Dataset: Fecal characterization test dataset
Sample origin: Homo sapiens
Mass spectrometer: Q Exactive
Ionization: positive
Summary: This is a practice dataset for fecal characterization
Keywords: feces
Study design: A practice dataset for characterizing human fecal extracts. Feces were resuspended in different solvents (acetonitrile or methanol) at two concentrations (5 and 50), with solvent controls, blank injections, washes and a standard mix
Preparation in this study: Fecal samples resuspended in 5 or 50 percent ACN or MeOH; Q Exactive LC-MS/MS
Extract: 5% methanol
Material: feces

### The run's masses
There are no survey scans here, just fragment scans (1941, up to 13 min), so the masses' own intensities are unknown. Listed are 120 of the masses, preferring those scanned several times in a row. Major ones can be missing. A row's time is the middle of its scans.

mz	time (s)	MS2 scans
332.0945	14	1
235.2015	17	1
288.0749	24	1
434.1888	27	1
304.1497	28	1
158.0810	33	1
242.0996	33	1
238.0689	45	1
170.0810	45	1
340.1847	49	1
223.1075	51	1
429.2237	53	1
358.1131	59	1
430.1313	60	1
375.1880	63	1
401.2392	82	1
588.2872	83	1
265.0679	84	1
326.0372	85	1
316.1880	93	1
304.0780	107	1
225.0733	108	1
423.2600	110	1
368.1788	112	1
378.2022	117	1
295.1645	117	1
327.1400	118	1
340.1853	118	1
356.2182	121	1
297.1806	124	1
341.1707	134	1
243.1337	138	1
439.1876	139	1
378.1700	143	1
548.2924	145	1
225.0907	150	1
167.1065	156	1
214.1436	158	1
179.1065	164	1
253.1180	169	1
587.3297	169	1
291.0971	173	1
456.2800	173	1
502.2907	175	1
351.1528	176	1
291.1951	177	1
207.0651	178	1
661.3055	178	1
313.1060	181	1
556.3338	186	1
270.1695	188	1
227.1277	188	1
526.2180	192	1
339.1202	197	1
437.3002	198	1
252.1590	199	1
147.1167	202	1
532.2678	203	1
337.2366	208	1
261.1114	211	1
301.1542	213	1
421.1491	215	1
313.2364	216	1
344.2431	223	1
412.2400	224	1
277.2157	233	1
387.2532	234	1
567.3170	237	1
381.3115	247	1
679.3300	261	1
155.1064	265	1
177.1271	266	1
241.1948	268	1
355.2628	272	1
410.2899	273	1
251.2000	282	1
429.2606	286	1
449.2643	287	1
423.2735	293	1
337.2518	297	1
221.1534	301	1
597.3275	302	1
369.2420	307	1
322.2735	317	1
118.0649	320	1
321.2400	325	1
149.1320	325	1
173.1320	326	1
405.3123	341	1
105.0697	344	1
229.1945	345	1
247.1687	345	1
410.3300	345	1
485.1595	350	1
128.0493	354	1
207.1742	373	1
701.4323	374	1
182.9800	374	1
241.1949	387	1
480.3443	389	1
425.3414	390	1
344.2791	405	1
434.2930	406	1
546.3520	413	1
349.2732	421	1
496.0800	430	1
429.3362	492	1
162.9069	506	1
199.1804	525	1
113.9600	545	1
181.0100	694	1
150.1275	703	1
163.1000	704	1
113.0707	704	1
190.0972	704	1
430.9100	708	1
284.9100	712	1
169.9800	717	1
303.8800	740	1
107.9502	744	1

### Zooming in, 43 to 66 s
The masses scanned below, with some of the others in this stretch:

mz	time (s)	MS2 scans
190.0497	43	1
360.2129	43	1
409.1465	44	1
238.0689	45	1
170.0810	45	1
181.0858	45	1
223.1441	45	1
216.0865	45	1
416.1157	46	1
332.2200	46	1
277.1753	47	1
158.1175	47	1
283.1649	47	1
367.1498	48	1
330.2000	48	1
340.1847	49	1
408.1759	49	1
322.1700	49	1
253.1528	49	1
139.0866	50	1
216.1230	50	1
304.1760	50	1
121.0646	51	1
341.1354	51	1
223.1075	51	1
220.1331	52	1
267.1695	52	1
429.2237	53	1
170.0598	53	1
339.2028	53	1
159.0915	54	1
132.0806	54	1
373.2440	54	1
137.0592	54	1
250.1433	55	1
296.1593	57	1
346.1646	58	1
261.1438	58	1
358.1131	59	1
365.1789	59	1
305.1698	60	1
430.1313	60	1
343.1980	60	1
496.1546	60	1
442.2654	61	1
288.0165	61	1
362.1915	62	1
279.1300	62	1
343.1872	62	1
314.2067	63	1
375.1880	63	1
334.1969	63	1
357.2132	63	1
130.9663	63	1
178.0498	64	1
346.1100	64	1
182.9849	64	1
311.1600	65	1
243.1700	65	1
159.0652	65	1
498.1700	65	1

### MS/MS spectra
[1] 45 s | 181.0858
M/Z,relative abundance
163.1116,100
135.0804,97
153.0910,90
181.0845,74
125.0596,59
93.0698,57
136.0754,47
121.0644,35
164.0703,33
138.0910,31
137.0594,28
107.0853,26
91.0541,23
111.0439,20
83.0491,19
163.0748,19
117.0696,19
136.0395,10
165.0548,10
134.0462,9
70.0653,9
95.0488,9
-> The ion is C10H13O3+.
Peak formulas, by exact mass:
  m/z 83.0491 C5H7O+ (C5H6O2 lost)
  m/z 91.0541 C7H7+ (C3H6O3 lost)
  m/z 93.0698 C7H9+ (C3H4O3 lost)
  m/z 95.0488 C6H7O+ (C4H6O2 lost)
  m/z 107.0853 C8H11+ (C2H2O3 lost)
  m/z 111.0439 C6H7O2+ (C4H6O lost)
  m/z 117.0696 C9H9+ (CH2O2 + H2O lost)
  m/z 121.0644 C8H9O+ (C2H4O2 lost)
  m/z 125.0596 C7H9O2+ (C3H4O lost)
  m/z 135.0804 C9H11O+ (CH2O2 lost)
  m/z 137.0594 C8H9O2+ (C2H4O lost)
  m/z 153.0910 C9H13O2+ (CO lost)
  m/z 163.0748 C10H11O2+ (H2O lost)
  m/z 165.0548 C9H9O3+ (CH4 lost)
  m/z 181.0845 C10H13O3+ precursor

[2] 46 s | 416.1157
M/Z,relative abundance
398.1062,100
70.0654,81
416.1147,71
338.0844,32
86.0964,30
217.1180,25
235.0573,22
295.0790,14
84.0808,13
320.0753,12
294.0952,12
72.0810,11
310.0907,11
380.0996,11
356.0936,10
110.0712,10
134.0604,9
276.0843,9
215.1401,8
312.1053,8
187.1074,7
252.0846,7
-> Precursor loses H2O to 398.1062. Low-mass fragments fit 110.0712 C5H8N3+, 86.0964 C5H12N+, 84.0808 C5H10N+, 72.0810 C4H10N+, 70.0654 C4H8N+. Often a marker: 86.0964 (leucine or isoleucine immonium), 70.0654 (proline immonium); isomers are possible.

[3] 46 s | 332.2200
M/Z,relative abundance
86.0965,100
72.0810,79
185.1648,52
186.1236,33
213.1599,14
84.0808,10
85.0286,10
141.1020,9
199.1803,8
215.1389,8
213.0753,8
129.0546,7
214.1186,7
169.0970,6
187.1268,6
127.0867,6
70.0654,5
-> Low-mass fragments fit 141.1020 C7H13N2O+, 129.0546 C6H9O3+, 127.0867 C6H11N2O+, 86.0965 C5H12N+, 85.0286 C4H5O2+, 84.0808 C5H10N+, 72.0810 C4H10N+, 70.0654 C4H8N+. Often a marker: 86.0965 (leucine or isoleucine immonium); isomers are possible.

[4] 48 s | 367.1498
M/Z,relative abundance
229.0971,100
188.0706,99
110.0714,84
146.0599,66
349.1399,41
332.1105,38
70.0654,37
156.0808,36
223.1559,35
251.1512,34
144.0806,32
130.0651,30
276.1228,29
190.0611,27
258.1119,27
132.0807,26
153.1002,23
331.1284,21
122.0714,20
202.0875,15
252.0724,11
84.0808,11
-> Tentatively 1-beta-D-Glucopyranosyl-L-tryptophan, NC(Cc1cn(C2OC(CO)C(O)C(O)C2O)c2ccccc12)C(=O)O or a related isomer (C17H22N2O7, [M+H]+).
Ranked candidates for C17H22N2O7 [M+H]+:
  1-beta-D-Glucopyranosyl-L-tryptophan, NC(Cc1cn(C2OC(CO)C(O)C(O)C2O)c2ccccc12)C(=O)O, p=0.37
  Tryptophan 2-C-mannoside, NC(Cc1c(C2OC(CO)C(O)C(O)C2O)[nH]c2ccccc12)C(=O)O, p=0.03
  not listed, p=0.60
Peak formulas, by exact mass:
  m/z 70.0654 C4H8N+
  m/z 84.0808 C5H10N+
  m/z 130.0651 C9H8N+
  m/z 132.0807 C9H10N+
  m/z 144.0806 C10H10N+
  m/z 146.0599 C9H8NO+
  m/z 156.0808 C11H10N+
  m/z 188.0706 C11H10NO2+
  m/z 223.1559 C13H21NO2+•
  m/z 229.0971 C13H13N2O2+
  m/z 251.1512 C14H21NO3+•
  m/z 258.1119 C15H16NO3+
  m/z 276.1228 C15H18NO4+ (C2H5NO3 lost)
  m/z 331.1284 C17H19N2O5+ (2 H2O lost)
  m/z 349.1399 C17H21N2O6+ (H2O lost)

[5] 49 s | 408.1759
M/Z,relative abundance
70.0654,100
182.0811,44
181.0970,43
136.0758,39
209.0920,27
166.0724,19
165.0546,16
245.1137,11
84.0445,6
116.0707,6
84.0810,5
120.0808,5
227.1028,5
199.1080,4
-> Tentatively Glu-Pro-Tyr, NC(CCC(=O)O)C(=O)N1CCCC1C(=O)NC(Cc1ccc(O)cc1)C(=O)O or a related isomer (C19H25N3O7, [M+H]+).
Peak formulas, by exact mass:
  m/z 70.0654 C4H8N+
  m/z 84.0445 C4H6NO+
  m/z 84.0810 C5H10N+
  m/z 116.0707 C5H10NO2+
  m/z 120.0808 C8H10N+
  m/z 136.0758 C8H10NO+
  m/z 165.0546 C9H9O3+
  m/z 181.0970 C9H13N2O2+
  m/z 182.0811 C9H12NO3+
  m/z 199.1080 C9H15N2O3+
  m/z 209.0920 C10H13N2O3+
  m/z 227.1028 C10H15N2O4+
  m/z 245.1137 C10H17N2O5+

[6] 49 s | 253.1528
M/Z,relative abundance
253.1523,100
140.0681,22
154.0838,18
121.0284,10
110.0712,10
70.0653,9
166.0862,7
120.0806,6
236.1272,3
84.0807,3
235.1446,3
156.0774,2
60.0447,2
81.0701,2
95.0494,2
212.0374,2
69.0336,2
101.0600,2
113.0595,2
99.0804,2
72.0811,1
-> Tentative composition C11H22N2NaO3+.
Peak formulas, by exact mass:
  m/z 60.0447 C2H6NO+
  m/z 69.0336 C4H5O+
  m/z 70.0653 C4H8N+
  m/z 72.0811 C4H10N+
  m/z 81.0701 C6H9+
  m/z 84.0807 C5H10N+
  m/z 95.0494 C6H7O+
  m/z 99.0804 C6H11O+
  m/z 101.0600 C5H9O2+
  m/z 113.0595 C6H9O2+
  m/z 120.0806 C8H10N+
  m/z 121.0284 C7H5O2+
  m/z 140.0681 C5H11NNaO2+
  m/z 154.0838 C6H13NNaO2+ (C5H9NO lost)
  m/z 166.0862 C9H12NO2+
  m/z 253.1523 C11H22N2NaO3+ precursor

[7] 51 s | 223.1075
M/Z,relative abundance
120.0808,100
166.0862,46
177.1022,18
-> Glycyl-L-phenylalanine, C11H14N2O3, [M+H]+, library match (level 2). SMILES NCC(=O)NC(Cc1ccccc1)C(=O)O. Compound class: Organic acids and derivatives > Carboxylic acids and derivatives.
Peak formulas, by exact mass:
  m/z 120.0808 C8H10N+ phenylalanine immonium
  m/z 166.0862 C9H12NO2+ (piece *NC(Cc1ccccc1)C(=O)O)
  m/z 177.1022 C10H13N2O+ (CH2O2 lost)

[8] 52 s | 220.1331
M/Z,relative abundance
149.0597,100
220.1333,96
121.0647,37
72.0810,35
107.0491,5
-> The ion is C13H18NO2+.
Peak formulas, by exact mass:
  m/z 72.0810 C4H10N+
  m/z 107.0491 C7H7O+
  m/z 121.0647 C8H9O+ (C5H9NO lost)
  m/z 149.0597 C9H9O2+ (C4H9N lost)
  m/z 220.1333 C13H18NO2+ precursor

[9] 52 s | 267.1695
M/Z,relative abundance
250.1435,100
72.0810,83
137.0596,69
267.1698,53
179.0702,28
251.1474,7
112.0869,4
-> [M+H]+ of C14H22N2O3, probably COc1cc(CCC(=O)NCCCCN)ccc1O. Class: Phenols.
Ranked candidates for C14H22N2O3 [M+H]+:
  COc1cc(CCC(=O)NCCCCN)ccc1O, p=0.77
  not listed, p=0.23
Peak formulas, by exact mass:
  m/z 72.0810 C4H10N+ (piece *CCCCN)
  m/z 137.0596 C8H9O2+ (piece *Cc1ccc(O)c(OC)c1)
  m/z 179.0702 C10H11O3+ (piece *C(=O)CCc1ccc(O)c(OC)c1)
  m/z 250.1435 C14H20NO3+ (NH3 lost)
  m/z 267.1698 C14H23N2O3+ precursor

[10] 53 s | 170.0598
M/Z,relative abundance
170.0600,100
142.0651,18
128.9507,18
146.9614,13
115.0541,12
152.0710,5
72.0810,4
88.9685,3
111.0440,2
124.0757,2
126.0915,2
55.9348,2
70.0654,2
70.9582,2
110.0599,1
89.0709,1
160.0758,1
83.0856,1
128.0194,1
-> Tentatively Indoleacrylic acid, O=C(O)C=Cc1c[nH]c2ccccc12 or a related isomer (C11H9NO2, [M+H-H2O]+).

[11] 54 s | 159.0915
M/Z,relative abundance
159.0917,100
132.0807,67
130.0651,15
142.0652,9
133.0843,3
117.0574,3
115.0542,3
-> Ion C10H11N2+, likely [M+H]+ of C10H10N2; structure open.
Ranked candidates for C10H10N2 [M+H]+:
  1,2,3,4-tetrahydropyrrolo[2,3-b]indole, c1ccc2c3c([nH]c2c1)NCC3, p=0.15
  not listed, p=0.85
Peak formulas, by exact mass:
  m/z 115.0542 C9H7+ (CH4N2 lost)
  m/z 130.0651 C9H8N+ (CH3N lost)
  m/z 132.0807 C9H10N+ (HCN lost)
  m/z 142.0652 C10H8N+ (NH3 lost)
  m/z 159.0917 C10H11N2+ precursor

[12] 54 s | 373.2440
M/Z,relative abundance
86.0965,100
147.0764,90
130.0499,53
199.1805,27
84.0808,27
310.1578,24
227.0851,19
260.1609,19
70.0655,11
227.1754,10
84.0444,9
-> Ion C17H33N4O5+, likely [M+H]+ of C17H32N4O5; structure open. Class: Polypeptides.
Ranked candidates for C17H32N4O5 [M+H]+:
  Leu-Leu-Gln, CC(C)CC(N)C(=O)NC(CC(C)C)C(=O)NC(CCC(N)=O)C(=O)O, p=0.12
  Ile-Ile-Gln, CCC(C)C(N)C(=O)NC(C(=O)NC(CCC(N)=O)C(=O)O)C(C)CC, p=0.09
  Leu-Ile-Gln, CCC(C)C(NC(=O)C(N)CC(C)C)C(=O)NC(CCC(N)=O)C(=O)O, p=0.08
  Ile-Leu-Gln, CCC(C)C(N)C(=O)NC(CC(C)C)C(=O)NC(CCC(N)=O)C(=O)O, p=0.07
  not listed, p=0.64
Peak formulas, by exact mass:
  m/z 70.0655 C4H8N+
  m/z 84.0444 C4H6NO+
  m/z 84.0808 C5H10N+
  m/z 86.0965 C5H12N+
  m/z 130.0499 C5H8NO3+
  m/z 147.0764 C5H11N2O3+
  m/z 199.1805 C11H23N2O+
  m/z 227.1754 C12H23N2O2+
  m/z 260.1609 C11H22N3O4+

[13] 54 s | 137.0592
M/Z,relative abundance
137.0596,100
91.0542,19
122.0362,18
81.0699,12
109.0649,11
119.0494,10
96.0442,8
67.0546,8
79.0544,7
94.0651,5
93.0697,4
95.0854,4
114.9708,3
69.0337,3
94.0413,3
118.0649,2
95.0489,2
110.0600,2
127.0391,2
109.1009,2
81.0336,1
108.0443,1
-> The ion is C8H9O2+. Possibly formed in the source.
Peak formulas, by exact mass:
  m/z 67.0546 C5H7+ (C3H2O2 lost)
  m/z 69.0337 C4H5O+ (C4H4O lost)
  m/z 79.0544 C6H7+ (C2H2O2 lost)
  m/z 81.0336 C5H5O+ (C3H4O lost)
  m/z 81.0699 C6H9+ (C2O2 lost)
  m/z 91.0542 C7H7+ (CH2O2 lost)
  m/z 93.0697 C7H9+ (CO2 lost)
  m/z 94.0413 C6H6O+•
  m/z 95.0489 C6H7O+ (C2H2O lost)
  m/z 109.0649 C7H9O+ (CO lost)
  m/z 119.0494 C8H7O+ (H2O lost)
  m/z 122.0362 C7H6O2+•
  m/z 137.0596 C8H9O2+ precursor

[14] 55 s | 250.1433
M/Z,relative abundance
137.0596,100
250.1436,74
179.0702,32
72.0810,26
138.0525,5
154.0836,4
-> Elutes with scan 9, and the two masses fit one molecule, C14H22N2O3, as [M+H]+ there and [M+H-NH3]+ here. So this ion is probably C14H20NO3+.
Peak formulas, by exact mass:
  m/z 72.0810 C4H10N+
  m/z 137.0596 C8H9O2+
  m/z 179.0702 C10H11O3+ (C4H9N lost)
  m/z 250.1436 C14H20NO3+ precursor

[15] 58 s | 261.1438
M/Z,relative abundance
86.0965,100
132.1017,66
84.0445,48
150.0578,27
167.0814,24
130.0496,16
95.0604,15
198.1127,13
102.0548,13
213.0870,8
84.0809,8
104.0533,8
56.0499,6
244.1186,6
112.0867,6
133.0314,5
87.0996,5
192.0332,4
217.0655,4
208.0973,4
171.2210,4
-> Level 3: C11H20N2O5 | [M+H]+ | gamma-Glutamylleucine or isomer | CC(C)CC(NC(=O)CCC(N)C(=O)O)C(=O)O. Compound class: Carboxylic acids and derivatives.
Peak formulas, by exact mass:
  m/z 56.0499 C3H6N+
  m/z 84.0445 C4H6NO+
  m/z 86.0965 C5H12N+
  m/z 102.0548 C4H8NO2+
  m/z 130.0496 C5H8NO3+
  m/z 132.1017 C6H14NO2+
  m/z 198.1127 C10H16NO3+ (CH5NO2 lost)
  m/z 244.1186 C11H18NO5+ (NH3 lost)

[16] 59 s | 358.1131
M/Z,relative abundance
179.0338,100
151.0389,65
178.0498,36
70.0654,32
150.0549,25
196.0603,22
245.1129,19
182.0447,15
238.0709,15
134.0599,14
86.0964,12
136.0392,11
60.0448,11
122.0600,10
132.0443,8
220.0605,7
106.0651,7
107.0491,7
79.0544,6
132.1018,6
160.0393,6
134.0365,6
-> The ion is C15H20NO9+. Class: Carboxylic acids and derivatives.
Peak formulas, by exact mass:
  m/z 60.0448 C2H6NO+
  m/z 70.0654 C4H8N+
  m/z 79.0544 C6H7+
  m/z 86.0964 C5H12N+
  m/z 106.0651 C7H8N+
  m/z 107.0491 C7H7O+
  m/z 122.0600 C7H8NO+
  m/z 132.0443 C8H6NO+
  m/z 132.1018 C6H14NO2+
  m/z 134.0599 C8H8NO+
  m/z 136.0392 C7H6NO2+
  m/z 150.0549 C8H8NO2+
  m/z 151.0389 C8H7O3+
  m/z 160.0393 C9H6NO2+
  m/z 178.0498 C9H8NO3+
  m/z 179.0338 C9H7O4+
  m/z 182.0447 C8H8NO4+
  m/z 196.0603 C9H10NO4+
  m/z 220.0605 C11H10NO4+
  m/z 238.0709 C11H12NO5+

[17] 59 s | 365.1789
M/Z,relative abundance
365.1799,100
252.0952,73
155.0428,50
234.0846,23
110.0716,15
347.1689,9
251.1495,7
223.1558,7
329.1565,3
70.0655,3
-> Ion C15H26N4NaO5+, likely [M+Na]+ of C15H26N4O5; structure open.
Peak formulas, by exact mass:
  m/z 70.0655 C4H8N+
  m/z 110.0716 C5H8N3+
  m/z 155.0428 C4H8N2NaO3+
  m/z 223.1558 C11H19N4O+
  m/z 234.0846 C9H13N3NaO3+
  m/z 251.1495 C12H19N4O2+
  m/z 252.0952 C9H15N3NaO4+
  m/z 347.1689 C15H24N4NaO4+ (H2O lost)
  m/z 365.1799 C15H26N4NaO5+ precursor

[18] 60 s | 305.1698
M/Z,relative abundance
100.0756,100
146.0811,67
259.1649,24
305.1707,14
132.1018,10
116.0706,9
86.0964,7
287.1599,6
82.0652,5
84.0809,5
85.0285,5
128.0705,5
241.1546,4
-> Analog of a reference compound (CC(NC(C(=O)O)C(C)O)C(=O)O); mass difference +113.0841, +C6H11NO. (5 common, 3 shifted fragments) Ion C13H25N2O6+, neutral C13H24N2O6. The scaffold is a hypothesis.
Peak formulas, by exact mass:
  m/z 82.0652 C5H8N+
  m/z 84.0809 C5H10N+
  m/z 100.0756 C5H10NO+
  m/z 128.0705 C6H10NO2+
  m/z 146.0811 C6H12NO3+
  m/z 241.1546 C12H21N2O3+ (CH2O2 + H2O lost)
  m/z 259.1649 C12H23N2O4+ (CH2O2 lost)
  m/z 287.1599 C13H23N2O5+ (H2O lost)
  m/z 305.1707 C13H25N2O6+ precursor

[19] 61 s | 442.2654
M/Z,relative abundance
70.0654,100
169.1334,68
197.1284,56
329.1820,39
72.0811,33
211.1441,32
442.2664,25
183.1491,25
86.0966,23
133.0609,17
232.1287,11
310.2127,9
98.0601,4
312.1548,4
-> Ion C20H36N5O6+, likely [M+H]+ of C20H35N5O6; structure open. Class: Polypeptides.
Ranked candidates for C20H35N5O6 [M+H]+:
  CCC(C)C(N)C(=O)N1CCCC1C(=O)NC(C(=O)NC(CC(N)=O)C(=O)O)C(C)C (in silico), p=0.06
  CC(C)CC(N)C(=O)N1CCCC1C(=O)NC(C(=O)NC(CC(N)=O)C(=O)O)C(C)C (in silico), p=0.06
  not listed, p=0.88
Peak formulas, by exact mass:
  m/z 70.0654 C4H8N+
  m/z 72.0811 C4H10N+
  m/z 86.0966 C5H12N+
  m/z 98.0601 C5H8NO+
  m/z 133.0609 C4H9N2O3+
  m/z 169.1334 C9H17N2O+
  m/z 183.1491 C10H19N2O+
  m/z 197.1284 C10H17N2O2+
  m/z 211.1441 C11H19N2O2+
  m/z 232.1287 C9H18N3O4+
  m/z 310.2127 C16H28N3O3+
  m/z 312.1548 C14H22N3O5+
  m/z 329.1820 C14H25N4O5+
  m/z 442.2664 C20H36N5O6+ precursor

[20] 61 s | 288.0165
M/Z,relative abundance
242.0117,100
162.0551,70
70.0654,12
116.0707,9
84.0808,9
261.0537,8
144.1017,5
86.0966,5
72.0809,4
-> Ion C10H10NO7S+, likely [M+H]+ of C10H9NO7S; structure open.
Ranked candidates for C10H9NO7S [M+H]+:
  O=C(O)CC1C(=O)Nc2ccc(OS(=O)(=O)O)cc21 (in silico), p=0.14
  not listed, p=0.86
Peak formulas, by exact mass:
  m/z 162.0551 C9H8NO2+
  m/z 242.0117 C9H8NO5S+ (CH2O2 lost)

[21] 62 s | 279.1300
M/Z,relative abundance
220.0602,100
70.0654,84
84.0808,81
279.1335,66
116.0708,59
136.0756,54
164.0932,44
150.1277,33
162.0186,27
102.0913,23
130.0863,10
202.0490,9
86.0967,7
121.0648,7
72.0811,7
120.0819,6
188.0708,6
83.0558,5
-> Low-mass fragments fit 164.0932 C7H10N5+, 150.1277 C10H16N+, 136.0756 C8H10NO+, 130.0863 C6H12NO2+, 121.0648 C8H9O+, 116.0708 C5H10NO2+, 102.0913 C5H12NO+, 86.0967 C5H12N+, 84.0808 C5H10N+, 72.0811 C4H10N+, 70.0654 C4H8N+. Often a marker: 136.0756 (tyrosine immonium), 84.0808 (lysine or pipecolate immonium), 70.0654 (proline immonium); isomers are possible.

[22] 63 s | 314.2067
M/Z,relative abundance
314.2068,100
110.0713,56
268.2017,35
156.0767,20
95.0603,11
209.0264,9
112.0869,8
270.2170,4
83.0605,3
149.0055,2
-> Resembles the [M+H]+ spectrum of a known compound (CCCCCC(CC)NC(Cc1cnc[nH]1)C(=O)O, m/z 268.2020); the precursor differs by +CH2O2. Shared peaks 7, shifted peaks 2. Ion C15H28N3O4+, neutral C15H27N3O4. The scaffold is a hypothesis.
Peak formulas, by exact mass:
  m/z 83.0605 C4H7N2+
  m/z 95.0603 C5H7N2+
  m/z 110.0713 C5H8N3+
  m/z 112.0869 C5H10N3+
  m/z 156.0767 C6H10N3O2+
  m/z 268.2017 C14H26N3O2+ (CH2O2 lost)
  m/z 270.2170 C14H28N3O2+ (CO2 lost)
  m/z 314.2068 C15H28N3O4+ precursor

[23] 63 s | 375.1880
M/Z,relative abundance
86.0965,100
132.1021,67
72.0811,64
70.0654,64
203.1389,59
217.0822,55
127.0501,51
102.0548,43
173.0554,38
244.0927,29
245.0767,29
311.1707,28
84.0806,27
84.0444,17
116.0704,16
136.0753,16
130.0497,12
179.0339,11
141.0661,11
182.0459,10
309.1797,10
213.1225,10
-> Ion C15H27N4O7+, likely [M+H]+ of C15H26N4O7; structure open.
Peak formulas, by exact mass:
  m/z 70.0654 C4H8N+
  m/z 72.0811 C4H10N+
  m/z 84.0444 C4H6NO+
  m/z 84.0806 C5H10N+
  m/z 86.0965 C5H12N+
  m/z 102.0548 C4H8NO2+
  m/z 116.0704 C5H10NO2+
  m/z 127.0501 C5H7N2O2+
  m/z 130.0497 C5H8NO3+
  m/z 132.1021 C6H14NO2+
  m/z 136.0753 C8H10NO+
  m/z 141.0661 C6H9N2O2+
  m/z 173.0554 C6H9N2O4+
  m/z 179.0339 C9H7O4+
  m/z 203.1389 C9H19N2O3+
  m/z 213.1225 C10H17N2O3+
  m/z 217.0822 C8H13N2O5+
  m/z 244.0927 C9H14N3O5+
  m/z 245.0767 C9H13N2O6+
  m/z 311.1707 C14H23N4O4+ (CH2O2 + H2O lost)

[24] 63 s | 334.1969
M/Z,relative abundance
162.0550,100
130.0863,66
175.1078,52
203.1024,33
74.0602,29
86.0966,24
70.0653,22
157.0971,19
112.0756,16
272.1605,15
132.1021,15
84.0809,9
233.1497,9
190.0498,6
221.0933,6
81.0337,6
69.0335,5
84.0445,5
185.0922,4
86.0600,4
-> Ion C14H28N3O6+, likely [M+H]+ of C14H27N3O6; structure open. A better scan would help confirm this.
Ranked candidates for C14H27N3O6 [M+H]+:
  Thr-Thr-Leu, CC(C)CC(NC(=O)C(NC(=O)C(N)C(C)O)C(C)O)C(=O)O, p=0.12
  Thr-Thr-Ile, CCC(C)C(NC(=O)C(NC(=O)C(N)C(C)O)C(C)O)C(=O)O, p=0.09
  not listed, p=0.79
Peak formulas, by exact mass:
  m/z 69.0335 C4H5O+
  m/z 70.0653 C4H8N+
  m/z 74.0602 C3H8NO+
  m/z 81.0337 C5H5O+
  m/z 84.0445 C4H6NO+
  m/z 84.0809 C5H10N+
  m/z 86.0600 C4H8NO+
  m/z 86.0966 C5H12N+
  m/z 112.0756 C6H10NO+
  m/z 130.0863 C6H12NO2+
  m/z 132.1021 C6H14NO2+
  m/z 157.0971 C7H13N2O2+
  m/z 162.0550 C9H8NO2+
  m/z 175.1078 C7H15N2O3+
  m/z 185.0922 C8H13N2O3+
  m/z 203.1024 C8H15N2O4+
  m/z 233.1497 C10H21N2O4+
  m/z 272.1605 C12H22N3O4+ (C2H6O2 lost)

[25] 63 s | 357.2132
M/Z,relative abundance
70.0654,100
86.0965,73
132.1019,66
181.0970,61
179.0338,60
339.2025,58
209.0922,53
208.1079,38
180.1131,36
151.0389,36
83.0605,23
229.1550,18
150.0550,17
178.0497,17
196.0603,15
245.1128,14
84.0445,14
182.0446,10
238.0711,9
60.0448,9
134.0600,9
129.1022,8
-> Ion C16H29N4O5+, likely [M+H]+ of C16H28N4O5; structure open.
Peak formulas, by exact mass:
  m/z 60.0448 C2H6NO+
  m/z 70.0654 C4H8N+
  m/z 83.0605 C4H7N2+
  m/z 84.0445 C4H6NO+
  m/z 86.0965 C5H12N+
  m/z 129.1022 C6H13N2O+
  m/z 132.1019 C6H14NO2+
  m/z 134.0600 C8H8NO+
  m/z 150.0550 C8H8NO2+
  m/z 151.0389 C8H7O3+
  m/z 178.0497 C9H8NO3+
  m/z 179.0338 C9H7O4+
  m/z 180.1131 C9H14N3O+
  m/z 181.0970 C9H13N2O2+
  m/z 182.0446 C8H8NO4+
  m/z 196.0603 C9H10NO4+
  m/z 208.1079 C10H14N3O2+
  m/z 209.0922 C10H13N2O3+
  m/z 229.1550 C11H21N2O3+
  m/z 245.1128 C10H17N2O5+
  m/z 339.2025 C16H27N4O4+ (H2O lost)

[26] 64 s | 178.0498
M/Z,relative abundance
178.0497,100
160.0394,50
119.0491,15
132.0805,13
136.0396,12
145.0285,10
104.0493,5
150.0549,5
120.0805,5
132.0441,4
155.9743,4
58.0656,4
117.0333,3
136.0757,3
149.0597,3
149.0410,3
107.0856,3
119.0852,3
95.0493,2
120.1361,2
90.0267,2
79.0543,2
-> The ion is C9H8NO3+.
Peak formulas, by exact mass:
  m/z 79.0543 C6H7+ (C3HNO3 lost)
  m/z 95.0493 C6H7O+ (C3HNO2 lost)
  m/z 104.0493 C7H6N+ (C2H2O3 lost)
  m/z 117.0333 C8H5O+ (CH3NO2 lost)
  m/z 119.0491 C8H7O+ (CHNO2 lost)
  m/z 132.0441 C8H6NO+ (CH2O2 lost)
  m/z 136.0396 C7H6NO2+ (C2H2O lost)
  m/z 150.0549 C8H8NO2+ (CO lost)
  m/z 160.0394 C9H6NO2+ (H2O lost)
  m/z 178.0497 C9H8NO3+ precursor

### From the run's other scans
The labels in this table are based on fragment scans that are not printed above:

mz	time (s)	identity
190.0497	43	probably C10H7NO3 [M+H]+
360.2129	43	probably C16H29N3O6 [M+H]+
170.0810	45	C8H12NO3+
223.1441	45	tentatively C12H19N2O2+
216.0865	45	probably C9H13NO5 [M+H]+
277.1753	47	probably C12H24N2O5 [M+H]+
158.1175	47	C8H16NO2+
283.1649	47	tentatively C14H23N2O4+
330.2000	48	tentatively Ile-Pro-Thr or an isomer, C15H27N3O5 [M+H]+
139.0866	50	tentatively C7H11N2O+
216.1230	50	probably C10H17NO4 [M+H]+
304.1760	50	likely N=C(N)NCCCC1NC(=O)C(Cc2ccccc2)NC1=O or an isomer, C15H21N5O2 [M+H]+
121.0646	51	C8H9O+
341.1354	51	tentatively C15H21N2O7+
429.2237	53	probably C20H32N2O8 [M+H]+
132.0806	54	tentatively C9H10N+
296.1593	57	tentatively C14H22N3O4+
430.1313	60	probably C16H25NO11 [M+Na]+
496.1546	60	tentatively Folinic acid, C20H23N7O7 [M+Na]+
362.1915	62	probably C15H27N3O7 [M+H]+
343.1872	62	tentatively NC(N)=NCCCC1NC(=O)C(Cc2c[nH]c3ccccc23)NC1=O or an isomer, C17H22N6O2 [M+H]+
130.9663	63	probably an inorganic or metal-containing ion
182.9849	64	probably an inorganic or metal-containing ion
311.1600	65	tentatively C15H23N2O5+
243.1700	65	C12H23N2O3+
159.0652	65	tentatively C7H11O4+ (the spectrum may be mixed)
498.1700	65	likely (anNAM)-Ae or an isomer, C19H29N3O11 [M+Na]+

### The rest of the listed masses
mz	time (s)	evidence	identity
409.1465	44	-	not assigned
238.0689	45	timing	probably [M+Na]+ of the molecule that gives 216.0865 (C9H13NO5)
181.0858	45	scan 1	C10H13O3+
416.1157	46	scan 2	not assigned
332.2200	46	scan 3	not assigned
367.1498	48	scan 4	tentatively 1-beta-D-Glucopyranosyl-L-tryptophan or an isomer, C17H22N2O7 [M+H]+
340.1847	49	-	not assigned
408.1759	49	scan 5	tentatively Glu-Pro-Tyr or an isomer, C19H25N3O7 [M+H]+
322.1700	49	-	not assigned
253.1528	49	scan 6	tentatively C11H22N2NaO3+
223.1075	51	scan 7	putatively Glycyl-L-phenylalanine, C11H14N2O3 [M+H]+
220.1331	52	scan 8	C13H18NO2+
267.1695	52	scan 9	likely COc1cc(CCC(=O)NCCCCN)ccc1O, C14H22N2O3 [M+H]+
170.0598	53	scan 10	tentatively Indoleacrylic acid or an isomer, C11H9NO2 [M+H-H2O]+
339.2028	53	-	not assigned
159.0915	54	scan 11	probably C10H10N2 [M+H]+
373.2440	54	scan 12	probably C17H32N4O5 [M+H]+
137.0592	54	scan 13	C8H9O2+
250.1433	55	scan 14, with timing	probably [M+H-NH3]+ of the molecule that gives 267.1695 (likely COc1cc(CCC(=O)NCCCCN)ccc1O)
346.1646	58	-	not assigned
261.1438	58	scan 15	tentatively gamma-Glutamylleucine or an isomer, C11H20N2O5 [M+H]+
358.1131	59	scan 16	C15H20NO9+
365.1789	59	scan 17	probably C15H26N4O5 [M+Na]+
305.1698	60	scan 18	C13H25N2O6+
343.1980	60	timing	probably [M+H]+ of the molecule that gives 365.1789 (C15H26N4O5)
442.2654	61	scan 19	probably C20H35N5O6 [M+H]+
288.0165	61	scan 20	probably C10H9NO7S [M+H]+
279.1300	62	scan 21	not assigned
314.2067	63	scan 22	probably C15H27N3O4 [M+H]+
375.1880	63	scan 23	probably C15H26N4O7 [M+H]+
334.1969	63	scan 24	probably C14H27N3O6 [M+H]+
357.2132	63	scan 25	probably C16H28N4O5 [M+H]+
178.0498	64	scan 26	C9H8NO3+
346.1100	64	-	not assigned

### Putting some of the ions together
- At 45 s, 2 masses probably come from one molecule, C9H13NO5: 216.0865 [M+H]+ and 238.0689 [M+Na]+.
- At 52 s, 2 masses probably come from one molecule, likely COc1cc(CCC(=O)NCCCCN)ccc1O (C14H22N2O3): 267.1695 [M+H]+ and 250.1433 [M+H-NH3]+.
- At 59 s, 2 masses probably come from one molecule, C15H26N4O5: 365.1789 [M+Na]+ and 343.1980 [M+H]+.